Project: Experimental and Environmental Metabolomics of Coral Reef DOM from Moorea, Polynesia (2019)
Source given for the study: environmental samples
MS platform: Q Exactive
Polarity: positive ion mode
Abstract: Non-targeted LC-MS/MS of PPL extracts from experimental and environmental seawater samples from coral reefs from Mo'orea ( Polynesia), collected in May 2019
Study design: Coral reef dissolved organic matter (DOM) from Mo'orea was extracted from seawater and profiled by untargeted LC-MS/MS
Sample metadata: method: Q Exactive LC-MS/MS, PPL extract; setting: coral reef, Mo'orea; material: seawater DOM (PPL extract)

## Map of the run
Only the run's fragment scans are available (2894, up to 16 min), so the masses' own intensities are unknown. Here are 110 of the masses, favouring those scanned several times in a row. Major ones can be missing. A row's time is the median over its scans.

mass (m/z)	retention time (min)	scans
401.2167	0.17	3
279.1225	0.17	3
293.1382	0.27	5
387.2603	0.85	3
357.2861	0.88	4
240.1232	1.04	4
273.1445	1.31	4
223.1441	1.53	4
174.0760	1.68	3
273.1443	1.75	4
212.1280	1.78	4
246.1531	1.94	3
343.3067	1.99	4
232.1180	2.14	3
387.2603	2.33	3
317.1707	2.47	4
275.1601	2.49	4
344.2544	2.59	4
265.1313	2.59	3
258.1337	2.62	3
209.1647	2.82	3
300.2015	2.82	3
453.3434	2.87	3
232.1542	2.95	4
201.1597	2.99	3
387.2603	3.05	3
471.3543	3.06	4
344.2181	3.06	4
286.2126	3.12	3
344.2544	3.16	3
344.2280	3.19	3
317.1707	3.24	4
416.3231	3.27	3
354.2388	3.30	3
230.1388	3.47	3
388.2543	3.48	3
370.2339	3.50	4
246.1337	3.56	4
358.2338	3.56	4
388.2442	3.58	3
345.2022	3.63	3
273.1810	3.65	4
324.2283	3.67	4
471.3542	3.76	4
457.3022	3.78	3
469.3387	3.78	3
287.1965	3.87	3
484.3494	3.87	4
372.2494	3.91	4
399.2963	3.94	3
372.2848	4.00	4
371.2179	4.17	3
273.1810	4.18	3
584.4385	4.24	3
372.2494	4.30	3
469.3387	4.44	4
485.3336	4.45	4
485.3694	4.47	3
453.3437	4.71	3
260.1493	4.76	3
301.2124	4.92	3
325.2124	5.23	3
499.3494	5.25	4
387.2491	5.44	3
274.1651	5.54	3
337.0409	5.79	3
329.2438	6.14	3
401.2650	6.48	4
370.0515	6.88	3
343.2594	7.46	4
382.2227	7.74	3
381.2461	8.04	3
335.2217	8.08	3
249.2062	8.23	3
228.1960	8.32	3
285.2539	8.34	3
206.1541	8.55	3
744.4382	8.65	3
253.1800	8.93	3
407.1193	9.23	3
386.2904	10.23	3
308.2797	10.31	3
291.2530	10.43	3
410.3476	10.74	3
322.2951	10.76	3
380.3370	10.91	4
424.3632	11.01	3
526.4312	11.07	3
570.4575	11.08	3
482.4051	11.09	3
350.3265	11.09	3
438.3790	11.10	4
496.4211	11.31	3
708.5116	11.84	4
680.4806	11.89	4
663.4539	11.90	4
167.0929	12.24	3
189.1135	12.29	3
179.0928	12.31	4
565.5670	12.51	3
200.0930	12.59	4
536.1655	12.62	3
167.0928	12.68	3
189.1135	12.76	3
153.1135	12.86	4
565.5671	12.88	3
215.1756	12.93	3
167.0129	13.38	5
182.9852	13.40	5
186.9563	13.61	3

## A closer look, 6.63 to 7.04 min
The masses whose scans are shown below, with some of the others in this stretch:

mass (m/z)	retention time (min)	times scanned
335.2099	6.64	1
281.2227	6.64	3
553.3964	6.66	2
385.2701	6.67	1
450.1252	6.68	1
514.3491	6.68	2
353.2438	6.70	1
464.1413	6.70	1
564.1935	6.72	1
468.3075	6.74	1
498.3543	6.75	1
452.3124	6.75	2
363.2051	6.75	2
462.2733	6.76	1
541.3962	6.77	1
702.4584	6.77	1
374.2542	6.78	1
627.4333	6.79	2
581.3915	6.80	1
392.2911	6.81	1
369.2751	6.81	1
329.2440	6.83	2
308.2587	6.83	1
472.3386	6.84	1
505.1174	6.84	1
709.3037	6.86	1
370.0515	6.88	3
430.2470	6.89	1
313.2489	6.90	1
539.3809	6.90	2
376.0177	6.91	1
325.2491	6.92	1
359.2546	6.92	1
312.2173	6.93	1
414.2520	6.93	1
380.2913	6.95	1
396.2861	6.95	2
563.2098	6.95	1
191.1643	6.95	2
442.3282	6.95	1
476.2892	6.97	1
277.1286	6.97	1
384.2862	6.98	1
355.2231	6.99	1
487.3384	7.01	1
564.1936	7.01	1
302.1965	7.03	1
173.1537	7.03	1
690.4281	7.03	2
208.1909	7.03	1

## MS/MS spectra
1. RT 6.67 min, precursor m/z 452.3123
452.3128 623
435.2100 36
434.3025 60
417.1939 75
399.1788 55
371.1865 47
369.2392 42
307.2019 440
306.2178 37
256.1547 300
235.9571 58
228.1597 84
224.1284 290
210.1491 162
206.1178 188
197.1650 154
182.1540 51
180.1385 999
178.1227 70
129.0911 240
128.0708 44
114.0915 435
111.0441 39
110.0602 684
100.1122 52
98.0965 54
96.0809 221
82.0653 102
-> Ion formula probably C24H42N3O5+. Estimated probability 0.84.
Annotated peaks: 452.3128: C24H42N3O5+ precursor; 434.3025: C24H40N3O4+; 369.2392: C19H33N2O5+; 307.2019: C17H27N2O3+; 256.1547: C13H22NO4+; 228.1597: C12H22NO3+; 224.1284: C12H18NO3+; 210.1491: C12H20NO2+; 206.1178: C12H16NO2+; 197.1650: C11H21N2O+; 182.1540: C11H20NO+; 180.1385: C11H18NO+; 178.1227: C11H16NO+; 129.0911: C7H13O2+; 114.0915: C6H12NO+; 110.0602: C6H8NO+; 100.1122: C6H14N+; 98.0965: C6H12N+; 96.0809: C6H10N+; 82.0653: C5H8N+

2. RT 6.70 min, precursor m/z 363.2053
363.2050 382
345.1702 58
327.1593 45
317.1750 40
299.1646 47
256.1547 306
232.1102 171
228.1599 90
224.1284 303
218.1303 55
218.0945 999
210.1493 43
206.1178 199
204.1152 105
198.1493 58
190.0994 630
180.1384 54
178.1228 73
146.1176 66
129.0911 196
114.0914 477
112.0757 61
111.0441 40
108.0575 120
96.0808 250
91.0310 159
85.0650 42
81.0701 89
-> Low-mass fragments fit 146.1176 C7H16NO2+, 129.0911 C7H13O2+, 114.0914 C6H12NO+, 112.0757 C6H10NO+, 96.0808 C6H10N+, 81.0701 C6H9+.

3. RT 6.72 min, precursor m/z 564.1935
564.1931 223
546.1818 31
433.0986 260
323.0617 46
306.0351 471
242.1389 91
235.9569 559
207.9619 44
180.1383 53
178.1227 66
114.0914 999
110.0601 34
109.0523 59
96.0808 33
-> Low-mass fragments fit 114.0914 C6H12NO+. Formula candidates: C27H35ClN3O6S+, score 0.08.

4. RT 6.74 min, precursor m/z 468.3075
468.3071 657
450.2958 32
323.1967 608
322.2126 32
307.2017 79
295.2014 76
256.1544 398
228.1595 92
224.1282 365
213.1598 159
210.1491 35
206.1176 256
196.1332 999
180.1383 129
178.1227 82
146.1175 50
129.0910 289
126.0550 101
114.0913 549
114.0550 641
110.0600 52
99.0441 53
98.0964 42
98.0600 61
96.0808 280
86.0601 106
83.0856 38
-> C24H42N3O6+ fits the precursor's mass; [M+H]+ of C24H41N3O6. Structure not assigned.
Annotated peaks: 468.3071: C24H42N3O6+ precursor; 323.1967: C17H27N2O4+; 307.2017: C17H27N2O3+; 295.2014: C16H27N2O3+; 256.1544: C13H22NO4+; 228.1595: C12H22NO3+; 224.1282: C12H18NO3+; 213.1598: C11H21N2O2+; 206.1176: C12H16NO2+; 196.1332: C11H18NO2+; 180.1383: C11H18NO+; 178.1227: C11H16NO+; 146.1175: C7H16NO2+; 129.0910: C7H13O2+; 126.0550: C6H8NO2+; 114.0913: C6H12NO+; 114.0550: C5H8NO2+; 110.0600: C6H8NO+; 99.0441: C5H7O2+; 98.0964: C6H12N+; 98.0600: C5H8NO+; 96.0808: C6H10N+; 86.0601: C4H8NO+

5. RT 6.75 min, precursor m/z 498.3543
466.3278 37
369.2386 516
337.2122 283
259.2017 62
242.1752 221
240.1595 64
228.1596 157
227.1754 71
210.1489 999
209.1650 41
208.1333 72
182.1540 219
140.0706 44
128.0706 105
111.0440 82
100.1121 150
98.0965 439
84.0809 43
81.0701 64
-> Ion C26H48N3O6+, likely [M+H]+ of C26H47N3O6; structure open. Estimated probability 0.71.
Annotated peaks: 369.2386: C19H33N2O5+; 337.2122: C18H29N2O4+; 259.2017: C13H27N2O3+; 242.1752: C13H24NO3+; 240.1595: C13H22NO3+; 228.1596: C12H22NO3+; 227.1754: C12H23N2O2+; 210.1489: C12H20NO2+; 209.1650: C12H21N2O+; 208.1333: C12H18NO2+; 182.1540: C11H20NO+; 140.0706: C7H10NO2+; 111.0440: C6H7O2+; 100.1121: C6H14N+; 98.0965: C6H12N+; 84.0809: C5H10N+; 81.0701: C6H9+

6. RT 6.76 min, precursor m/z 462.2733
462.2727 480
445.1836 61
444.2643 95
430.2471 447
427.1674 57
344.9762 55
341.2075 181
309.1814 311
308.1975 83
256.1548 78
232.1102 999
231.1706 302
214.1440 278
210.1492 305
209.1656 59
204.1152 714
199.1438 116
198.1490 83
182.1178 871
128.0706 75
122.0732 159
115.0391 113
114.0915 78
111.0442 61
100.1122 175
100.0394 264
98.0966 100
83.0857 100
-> Losses from the precursor: CH4O to 430.2471. Low-mass fragments fit 115.0391 C5H7O3+, 114.0915 C6H12NO+, 111.0442 C6H7O2+, 100.1122 C6H14N+, 100.0394 C4H6NO2+, 98.0966 C6H12N+, 83.0857 C6H11+. Formula candidates: C26H37N3NaO3+, score 0.15.

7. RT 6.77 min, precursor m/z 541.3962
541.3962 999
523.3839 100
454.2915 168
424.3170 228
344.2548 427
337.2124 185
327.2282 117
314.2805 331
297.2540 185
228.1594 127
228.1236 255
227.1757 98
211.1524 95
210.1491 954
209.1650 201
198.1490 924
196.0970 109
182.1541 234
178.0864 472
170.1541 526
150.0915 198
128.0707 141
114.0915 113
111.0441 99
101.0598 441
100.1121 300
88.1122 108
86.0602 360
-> Ion C28H53N4O6+, likely [M+H]+ of C28H52N4O6; structure open. Estimated probability 0.97.
Annotated peaks: 541.3962: C28H53N4O6+ precursor; 454.2915: C23H40N3O6+; 424.3170: C23H42N3O4+; 344.2548: C17H34N3O4+; 337.2124: C18H29N2O4+; 327.2282: C17H31N2O4+; 314.2805: C17H36N3O2+; 297.2540: C17H33N2O2+; 228.1594: C12H22NO3+; 228.1236: C11H18NO4+; 227.1757: C12H23N2O2+; 210.1491: C12H20NO2+; 209.1650: C12H21N2O+; 198.1490: C11H20NO2+; 196.0970: C10H14NO3+; 182.1541: C11H20NO+; 178.0864: C10H12NO2+; 170.1541: C10H20NO+; 150.0915: C9H12NO+; 114.0915: C6H12NO+; 111.0441: C6H7O2+; 101.0598: C5H9O2+; 100.1121: C6H14N+; 88.1122: C5H14N+; 86.0602: C4H8NO+

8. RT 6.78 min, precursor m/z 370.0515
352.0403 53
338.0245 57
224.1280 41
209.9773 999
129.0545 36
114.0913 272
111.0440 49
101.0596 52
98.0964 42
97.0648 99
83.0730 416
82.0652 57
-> Reads as metal adduct ion. Estimated probability 0.50.

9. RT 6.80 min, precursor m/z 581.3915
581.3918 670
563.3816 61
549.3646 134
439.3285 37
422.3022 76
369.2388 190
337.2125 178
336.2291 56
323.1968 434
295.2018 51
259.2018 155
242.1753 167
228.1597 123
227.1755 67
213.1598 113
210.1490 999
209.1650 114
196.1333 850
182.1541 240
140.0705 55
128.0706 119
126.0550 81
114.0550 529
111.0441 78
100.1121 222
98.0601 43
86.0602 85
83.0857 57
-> Ion formula probably C30H53N4O7+. Estimated probability 0.57.
Annotated peaks: 581.3918: C30H53N4O7+ precursor; 563.3816: C30H51N4O6+; 549.3646: C29H49N4O6+; 422.3022: C23H40N3O4+; 369.2388: C19H33N2O5+; 337.2125: C18H29N2O4+; 336.2291: C18H30N3O3+; 323.1968: C17H27N2O4+; 295.2018: C16H27N2O3+; 259.2018: C13H27N2O3+; 242.1753: C13H24NO3+; 228.1597: C12H22NO3+; 227.1755: C12H23N2O2+; 213.1598: C11H21N2O2+; 210.1490: C12H20NO2+; 209.1650: C12H21N2O+; 196.1333: C11H18NO2+; 182.1541: C11H20NO+; 140.0705: C7H10NO2+; 126.0550: C6H8NO2+; 114.0550: C5H8NO2+; 111.0441: C6H7O2+; 100.1121: C6H14N+; 98.0601: C5H8NO+; 86.0602: C4H8NO+; 83.0857: C6H11+

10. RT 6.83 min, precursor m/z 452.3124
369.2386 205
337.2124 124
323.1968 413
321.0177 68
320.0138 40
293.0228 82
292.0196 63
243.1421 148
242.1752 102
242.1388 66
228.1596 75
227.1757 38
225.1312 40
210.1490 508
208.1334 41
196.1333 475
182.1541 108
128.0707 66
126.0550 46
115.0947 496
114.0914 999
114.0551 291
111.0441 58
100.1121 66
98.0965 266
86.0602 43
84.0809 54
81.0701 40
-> Ion formula probably C24H42N3O5+. Possibly formed in the source. Estimated probability 0.59.
Annotated peaks: 369.2386: C19H33N2O5+; 337.2124: C18H29N2O4+; 323.1968: C17H27N2O4+; 242.1752: C13H24NO3+; 242.1388: C12H20NO4+; 228.1596: C12H22NO3+; 210.1490: C12H20NO2+; 208.1334: C12H18NO2+; 196.1333: C11H18NO2+; 182.1541: C11H20NO+; 126.0550: C6H8NO2+; 114.0914: C6H12NO+; 114.0551: C5H8NO2+; 111.0441: C6H7O2+; 100.1121: C6H14N+; 98.0965: C6H12N+; 86.0602: C4H8NO+; 84.0809: C5H10N+; 81.0701: C6H9+

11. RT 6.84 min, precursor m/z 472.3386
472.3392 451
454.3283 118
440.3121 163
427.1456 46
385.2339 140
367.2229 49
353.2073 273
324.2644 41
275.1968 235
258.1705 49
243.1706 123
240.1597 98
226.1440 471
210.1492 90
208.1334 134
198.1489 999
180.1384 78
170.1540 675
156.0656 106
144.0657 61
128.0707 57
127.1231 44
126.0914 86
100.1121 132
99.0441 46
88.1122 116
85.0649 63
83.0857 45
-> Losses from the precursor: H2O to 454.3283, CH4O to 440.3121. Formula candidates: C24H46N3O6+, score 0.89. If right, neutral C24H45N3O6, [M+H]+. Assuming C24H46N3O6+: fragment formulas: 454.3283 C24H44N3O5+, 440.3121 C23H42N3O5+, 385.2339 C19H33N2O6+, 324.2644 C18H34N3O2+, 275.1968 C13H27N2O4+, 258.1705 C13H24NO4+, 243.1706 C12H23N2O3+, 240.1597 C13H22NO3+, 226.1440 C12H20NO3+, 210.1492 C12H20NO2+, 208.1334 C12H18NO2+, 198.1489 C11H20NO2+, 180.1384 C11H18NO+, 170.1540 C10H20NO+, 156.0656 C7H10NO3+, 144.0657 C6H10NO3+, 127.1231 C7H15N2+, 126.0914 C7H12NO+, 100.1121 C6H14N+, 99.0441 C5H7O2+, 88.1122 C5H14N+, 85.0649 C5H9O+, 83.0857 C6H11+.

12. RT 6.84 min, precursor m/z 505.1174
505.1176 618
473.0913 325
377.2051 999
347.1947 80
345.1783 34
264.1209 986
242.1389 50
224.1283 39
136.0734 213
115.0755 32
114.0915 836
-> Losses from the precursor: CH4O to 473.0913. Low-mass fragments fit 114.0915 C6H12NO+.

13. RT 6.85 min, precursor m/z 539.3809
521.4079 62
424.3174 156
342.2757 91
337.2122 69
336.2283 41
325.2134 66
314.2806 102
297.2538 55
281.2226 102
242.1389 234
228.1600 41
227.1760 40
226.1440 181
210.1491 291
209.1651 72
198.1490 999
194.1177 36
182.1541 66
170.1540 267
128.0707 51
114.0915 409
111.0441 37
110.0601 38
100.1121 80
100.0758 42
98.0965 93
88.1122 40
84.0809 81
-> Ion formula probably C28H51N4O6+. This scan alone may not settle the call. Estimated probability 0.86.
Annotated peaks: 424.3174: C23H42N3O4+; 342.2757: C18H36N3O3+; 337.2122: C18H29N2O4+; 336.2283: C18H30N3O3+; 325.2134: C17H29N2O4+; 314.2806: C17H36N3O2+; 297.2538: C17H33N2O2+; 281.2226: C16H29N2O2+; 242.1389: C12H20NO4+; 228.1600: C12H22NO3+; 227.1760: C12H23N2O2+; 226.1440: C12H20NO3+; 210.1491: C12H20NO2+; 209.1651: C12H21N2O+; 198.1490: C11H20NO2+; 182.1541: C11H20NO+; 170.1540: C10H20NO+; 114.0915: C6H12NO+; 100.1121: C6H14N+; 100.0758: C5H10NO+; 98.0965: C6H12N+; 88.1122: C5H14N+; 84.0809: C5H10N+

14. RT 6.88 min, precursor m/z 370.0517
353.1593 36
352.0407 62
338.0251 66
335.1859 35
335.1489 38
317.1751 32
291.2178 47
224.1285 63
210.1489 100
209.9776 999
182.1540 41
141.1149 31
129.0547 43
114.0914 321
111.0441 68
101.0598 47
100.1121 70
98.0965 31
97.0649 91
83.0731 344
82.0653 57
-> Reads as metal adduct ion. Estimated probability 0.50.

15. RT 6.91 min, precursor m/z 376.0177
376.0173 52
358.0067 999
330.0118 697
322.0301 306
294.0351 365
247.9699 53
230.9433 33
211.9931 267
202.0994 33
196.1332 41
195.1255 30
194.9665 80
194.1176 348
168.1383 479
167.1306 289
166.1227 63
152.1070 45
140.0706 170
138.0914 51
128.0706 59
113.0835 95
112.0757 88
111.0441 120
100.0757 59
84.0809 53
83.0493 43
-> Losses from the precursor: H2O to 358.0067, CH2O2 to 330.0118. Low-mass fragments fit 168.1383 C10H18NO+, 166.1227 C10H16NO+, 140.0706 C7H10NO2+, 138.0914 C8H12NO+, 112.0757 C6H10NO+, 111.0441 C6H7O2+, 100.0757 C5H10NO+, 84.0809 C5H10N+.

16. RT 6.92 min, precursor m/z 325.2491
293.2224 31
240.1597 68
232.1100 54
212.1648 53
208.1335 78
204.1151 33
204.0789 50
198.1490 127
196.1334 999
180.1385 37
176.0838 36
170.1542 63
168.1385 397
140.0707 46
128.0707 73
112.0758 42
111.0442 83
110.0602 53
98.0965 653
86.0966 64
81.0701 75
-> Ion C18H33N2O3+, likely [M+H]+ of C18H32N2O3; structure open. Estimated probability 0.94.
Annotated peaks: 240.1597: C13H22NO3+; 212.1648: C12H22NO2+; 208.1335: C12H18NO2+; 198.1490: C11H20NO2+; 196.1334: C11H18NO2+; 170.1542: C10H20NO+; 168.1385: C10H18NO+; 140.0707: C7H10NO2+; 112.0758: C6H10NO+; 111.0442: C6H7O2+; 110.0602: C6H8NO+; 98.0965: C6H12N+; 86.0966: C5H12N+; 81.0701: C6H9+

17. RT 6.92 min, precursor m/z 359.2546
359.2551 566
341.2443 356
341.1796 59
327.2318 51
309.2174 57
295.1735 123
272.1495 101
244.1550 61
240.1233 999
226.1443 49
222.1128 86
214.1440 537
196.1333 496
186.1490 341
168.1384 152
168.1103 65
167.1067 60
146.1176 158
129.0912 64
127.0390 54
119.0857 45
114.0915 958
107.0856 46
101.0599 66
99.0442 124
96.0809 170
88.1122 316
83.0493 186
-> Losses from the precursor: H2O to 341.2443. Formula candidates: C18H35N2O5+, score 0.89. If right, neutral C18H34N2O5, [M+H]+. Assuming C18H35N2O5+: fragment formulas: 341.2443 C18H33N2O4+, 309.2174 C17H29N2O3+, 272.1495 C13H22NO5+, 244.1550 C12H22NO4+, 226.1443 C12H20NO3+, 214.1440 C11H20NO3+, 196.1333 C11H18NO2+, 186.1490 C10H20NO2+, 168.1384 C10H18NO+, 167.1067 C10H15O2+, 146.1176 C7H16NO2+, 129.0912 C7H13O2+, 127.0390 C6H7O3+, 119.0857 C9H11+, 114.0915 C6H12NO+, 107.0856 C8H11+, 101.0599 C5H9O2+, 99.0442 C5H7O2+, 96.0809 C6H10N+, 88.1122 C5H14N+, 83.0493 C5H7O+.

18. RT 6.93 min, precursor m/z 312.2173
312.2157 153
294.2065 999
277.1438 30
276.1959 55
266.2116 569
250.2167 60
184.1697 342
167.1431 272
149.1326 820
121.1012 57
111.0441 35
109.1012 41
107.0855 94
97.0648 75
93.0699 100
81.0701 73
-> Ion formula C17H30NO4+; adduct and structure open. Estimated probability 1.00.
Annotated peaks: 312.2157: C17H30NO4+ precursor; 294.2065: C17H28NO3+; 276.1959: C17H26NO2+; 266.2116: C16H28NO2+; 250.2167: C16H28NO+; 184.1697: C11H22NO+; 167.1431: C11H19O+; 149.1326: C11H17+; 121.1012: C9H13+; 109.1012: C8H13+; 107.0855: C8H11+; 97.0648: C6H9O+; 93.0699: C7H9+; 81.0701: C6H9+

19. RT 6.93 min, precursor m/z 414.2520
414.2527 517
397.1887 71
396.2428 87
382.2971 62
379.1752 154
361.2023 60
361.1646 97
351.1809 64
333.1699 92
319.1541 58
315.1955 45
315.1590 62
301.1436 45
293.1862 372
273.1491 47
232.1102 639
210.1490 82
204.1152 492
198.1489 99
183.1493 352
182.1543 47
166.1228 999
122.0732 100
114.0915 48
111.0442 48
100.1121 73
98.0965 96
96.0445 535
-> Low-mass fragments fit 166.1228 C10H16NO+, 100.1121 C6H14N+, 98.0965 C6H12N+, 96.0445 C5H6NO+. Formula candidates: C21H37ClN3O3+, score 0.11.

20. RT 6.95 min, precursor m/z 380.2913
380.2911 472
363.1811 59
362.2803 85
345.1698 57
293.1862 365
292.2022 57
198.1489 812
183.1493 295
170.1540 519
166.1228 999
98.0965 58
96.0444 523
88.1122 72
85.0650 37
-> Ion formula C21H38N3O3+; adduct and structure open. Estimated probability 0.97.
Annotated peaks: 380.2911: C21H38N3O3+ precursor; 362.2803: C21H36N3O2+; 293.1862: C16H25N2O3+; 292.2022: C16H26N3O2+; 198.1489: C11H20NO2+; 183.1493: C10H19N2O+; 170.1540: C10H20NO+; 166.1228: C10H16NO+; 98.0965: C6H12N+; 96.0444: C5H6NO+; 88.1122: C5H14N+

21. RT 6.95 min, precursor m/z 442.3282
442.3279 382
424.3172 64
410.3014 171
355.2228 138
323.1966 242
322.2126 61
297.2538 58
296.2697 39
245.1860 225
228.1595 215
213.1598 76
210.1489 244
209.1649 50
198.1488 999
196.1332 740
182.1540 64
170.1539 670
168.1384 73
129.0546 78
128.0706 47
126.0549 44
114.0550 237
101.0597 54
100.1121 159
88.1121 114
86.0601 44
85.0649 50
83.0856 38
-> Ion C23H44N3O5+, likely [M+H]+ of C23H43N3O5; structure open. Estimated probability 0.97. Class: Fatty Acyls.
Annotated peaks: 442.3279: C23H44N3O5+ precursor; 424.3172: C23H42N3O4+; 410.3014: C22H40N3O4+; 355.2228: C18H31N2O5+; 297.2538: C17H33N2O2+; 245.1860: C12H25N2O3+; 228.1595: C12H22NO3+; 213.1598: C11H21N2O2+; 210.1489: C12H20NO2+; 209.1649: C12H21N2O+; 198.1488: C11H20NO2+; 196.1332: C11H18NO2+; 182.1540: C11H20NO+; 170.1539: C10H20NO+; 168.1384: C10H18NO+; 129.0546: C6H9O3+; 126.0549: C6H8NO2+; 114.0550: C5H8NO2+; 101.0597: C5H9O2+; 100.1121: C6H14N+; 88.1121: C5H14N+; 86.0601: C4H8NO+; 85.0649: C5H9O+

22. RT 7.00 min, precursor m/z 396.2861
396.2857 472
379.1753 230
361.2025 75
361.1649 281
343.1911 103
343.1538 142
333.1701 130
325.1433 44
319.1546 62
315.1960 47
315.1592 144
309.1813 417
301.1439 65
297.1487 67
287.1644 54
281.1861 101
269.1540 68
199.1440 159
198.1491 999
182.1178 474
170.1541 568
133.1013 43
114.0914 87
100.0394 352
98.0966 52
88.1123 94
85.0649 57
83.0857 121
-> Ion formula C21H38N3O4+; adduct and structure open. Estimated probability 0.97.
Annotated peaks: 396.2857: C21H38N3O4+ precursor; 309.1813: C16H25N2O4+; 281.1861: C15H25N2O3+; 199.1440: C10H19N2O2+; 198.1491: C11H20NO2+; 182.1178: C10H16NO2+; 170.1541: C10H20NO+; 133.1013: C10H13+; 114.0914: C6H12NO+; 100.0394: C4H6NO2+; 98.0966: C6H12N+; 88.1123: C5H14N+; 85.0649: C5H9O+; 83.0857: C6H11+

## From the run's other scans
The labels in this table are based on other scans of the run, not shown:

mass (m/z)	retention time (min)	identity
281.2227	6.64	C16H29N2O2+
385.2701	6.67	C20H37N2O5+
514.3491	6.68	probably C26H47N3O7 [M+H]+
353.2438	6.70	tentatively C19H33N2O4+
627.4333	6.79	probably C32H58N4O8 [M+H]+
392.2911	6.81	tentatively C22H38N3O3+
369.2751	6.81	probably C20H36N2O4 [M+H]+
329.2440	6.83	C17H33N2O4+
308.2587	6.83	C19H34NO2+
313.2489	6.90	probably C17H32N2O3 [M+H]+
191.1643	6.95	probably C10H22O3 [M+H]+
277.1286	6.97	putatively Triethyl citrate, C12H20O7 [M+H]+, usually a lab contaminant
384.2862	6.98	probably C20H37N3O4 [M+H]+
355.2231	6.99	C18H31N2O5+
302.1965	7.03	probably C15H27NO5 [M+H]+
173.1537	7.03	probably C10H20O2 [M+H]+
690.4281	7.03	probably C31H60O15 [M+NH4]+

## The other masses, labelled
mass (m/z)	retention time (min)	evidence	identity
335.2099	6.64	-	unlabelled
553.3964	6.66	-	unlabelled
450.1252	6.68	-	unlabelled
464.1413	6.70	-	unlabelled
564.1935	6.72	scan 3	unlabelled
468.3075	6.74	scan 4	probably C24H41N3O6 [M+H]+
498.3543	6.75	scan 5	probably C26H47N3O6 [M+H]+
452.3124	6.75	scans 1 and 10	tentatively C24H42N3O5+
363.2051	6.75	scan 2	unlabelled
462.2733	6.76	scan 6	unlabelled
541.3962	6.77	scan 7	probably C28H52N4O6 [M+H]+
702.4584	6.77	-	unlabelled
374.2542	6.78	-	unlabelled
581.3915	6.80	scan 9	tentatively C30H53N4O7+
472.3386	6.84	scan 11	unlabelled
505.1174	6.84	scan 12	unlabelled
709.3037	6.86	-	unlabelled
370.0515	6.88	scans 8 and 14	probably a metal adduct ion
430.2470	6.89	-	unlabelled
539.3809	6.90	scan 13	tentatively C28H51N4O6+
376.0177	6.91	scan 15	unlabelled
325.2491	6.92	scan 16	probably C18H32N2O3 [M+H]+
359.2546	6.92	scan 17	unlabelled
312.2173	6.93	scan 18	C17H30NO4+
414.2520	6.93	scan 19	unlabelled
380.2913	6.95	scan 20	C21H38N3O3+
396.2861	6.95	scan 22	C21H38N3O4+
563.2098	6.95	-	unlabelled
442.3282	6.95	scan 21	probably C23H43N3O5 [M+H]+
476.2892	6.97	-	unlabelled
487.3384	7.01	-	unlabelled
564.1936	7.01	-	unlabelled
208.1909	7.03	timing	probably [M+NH4]+ of the molecule that gives 191.1643 (C10H22O3)

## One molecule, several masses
- At 6.95 min, 2 masses probably come from one molecule, C10H22O3: 191.1643 [M+H]+ and 208.1909 [M+NH4]+.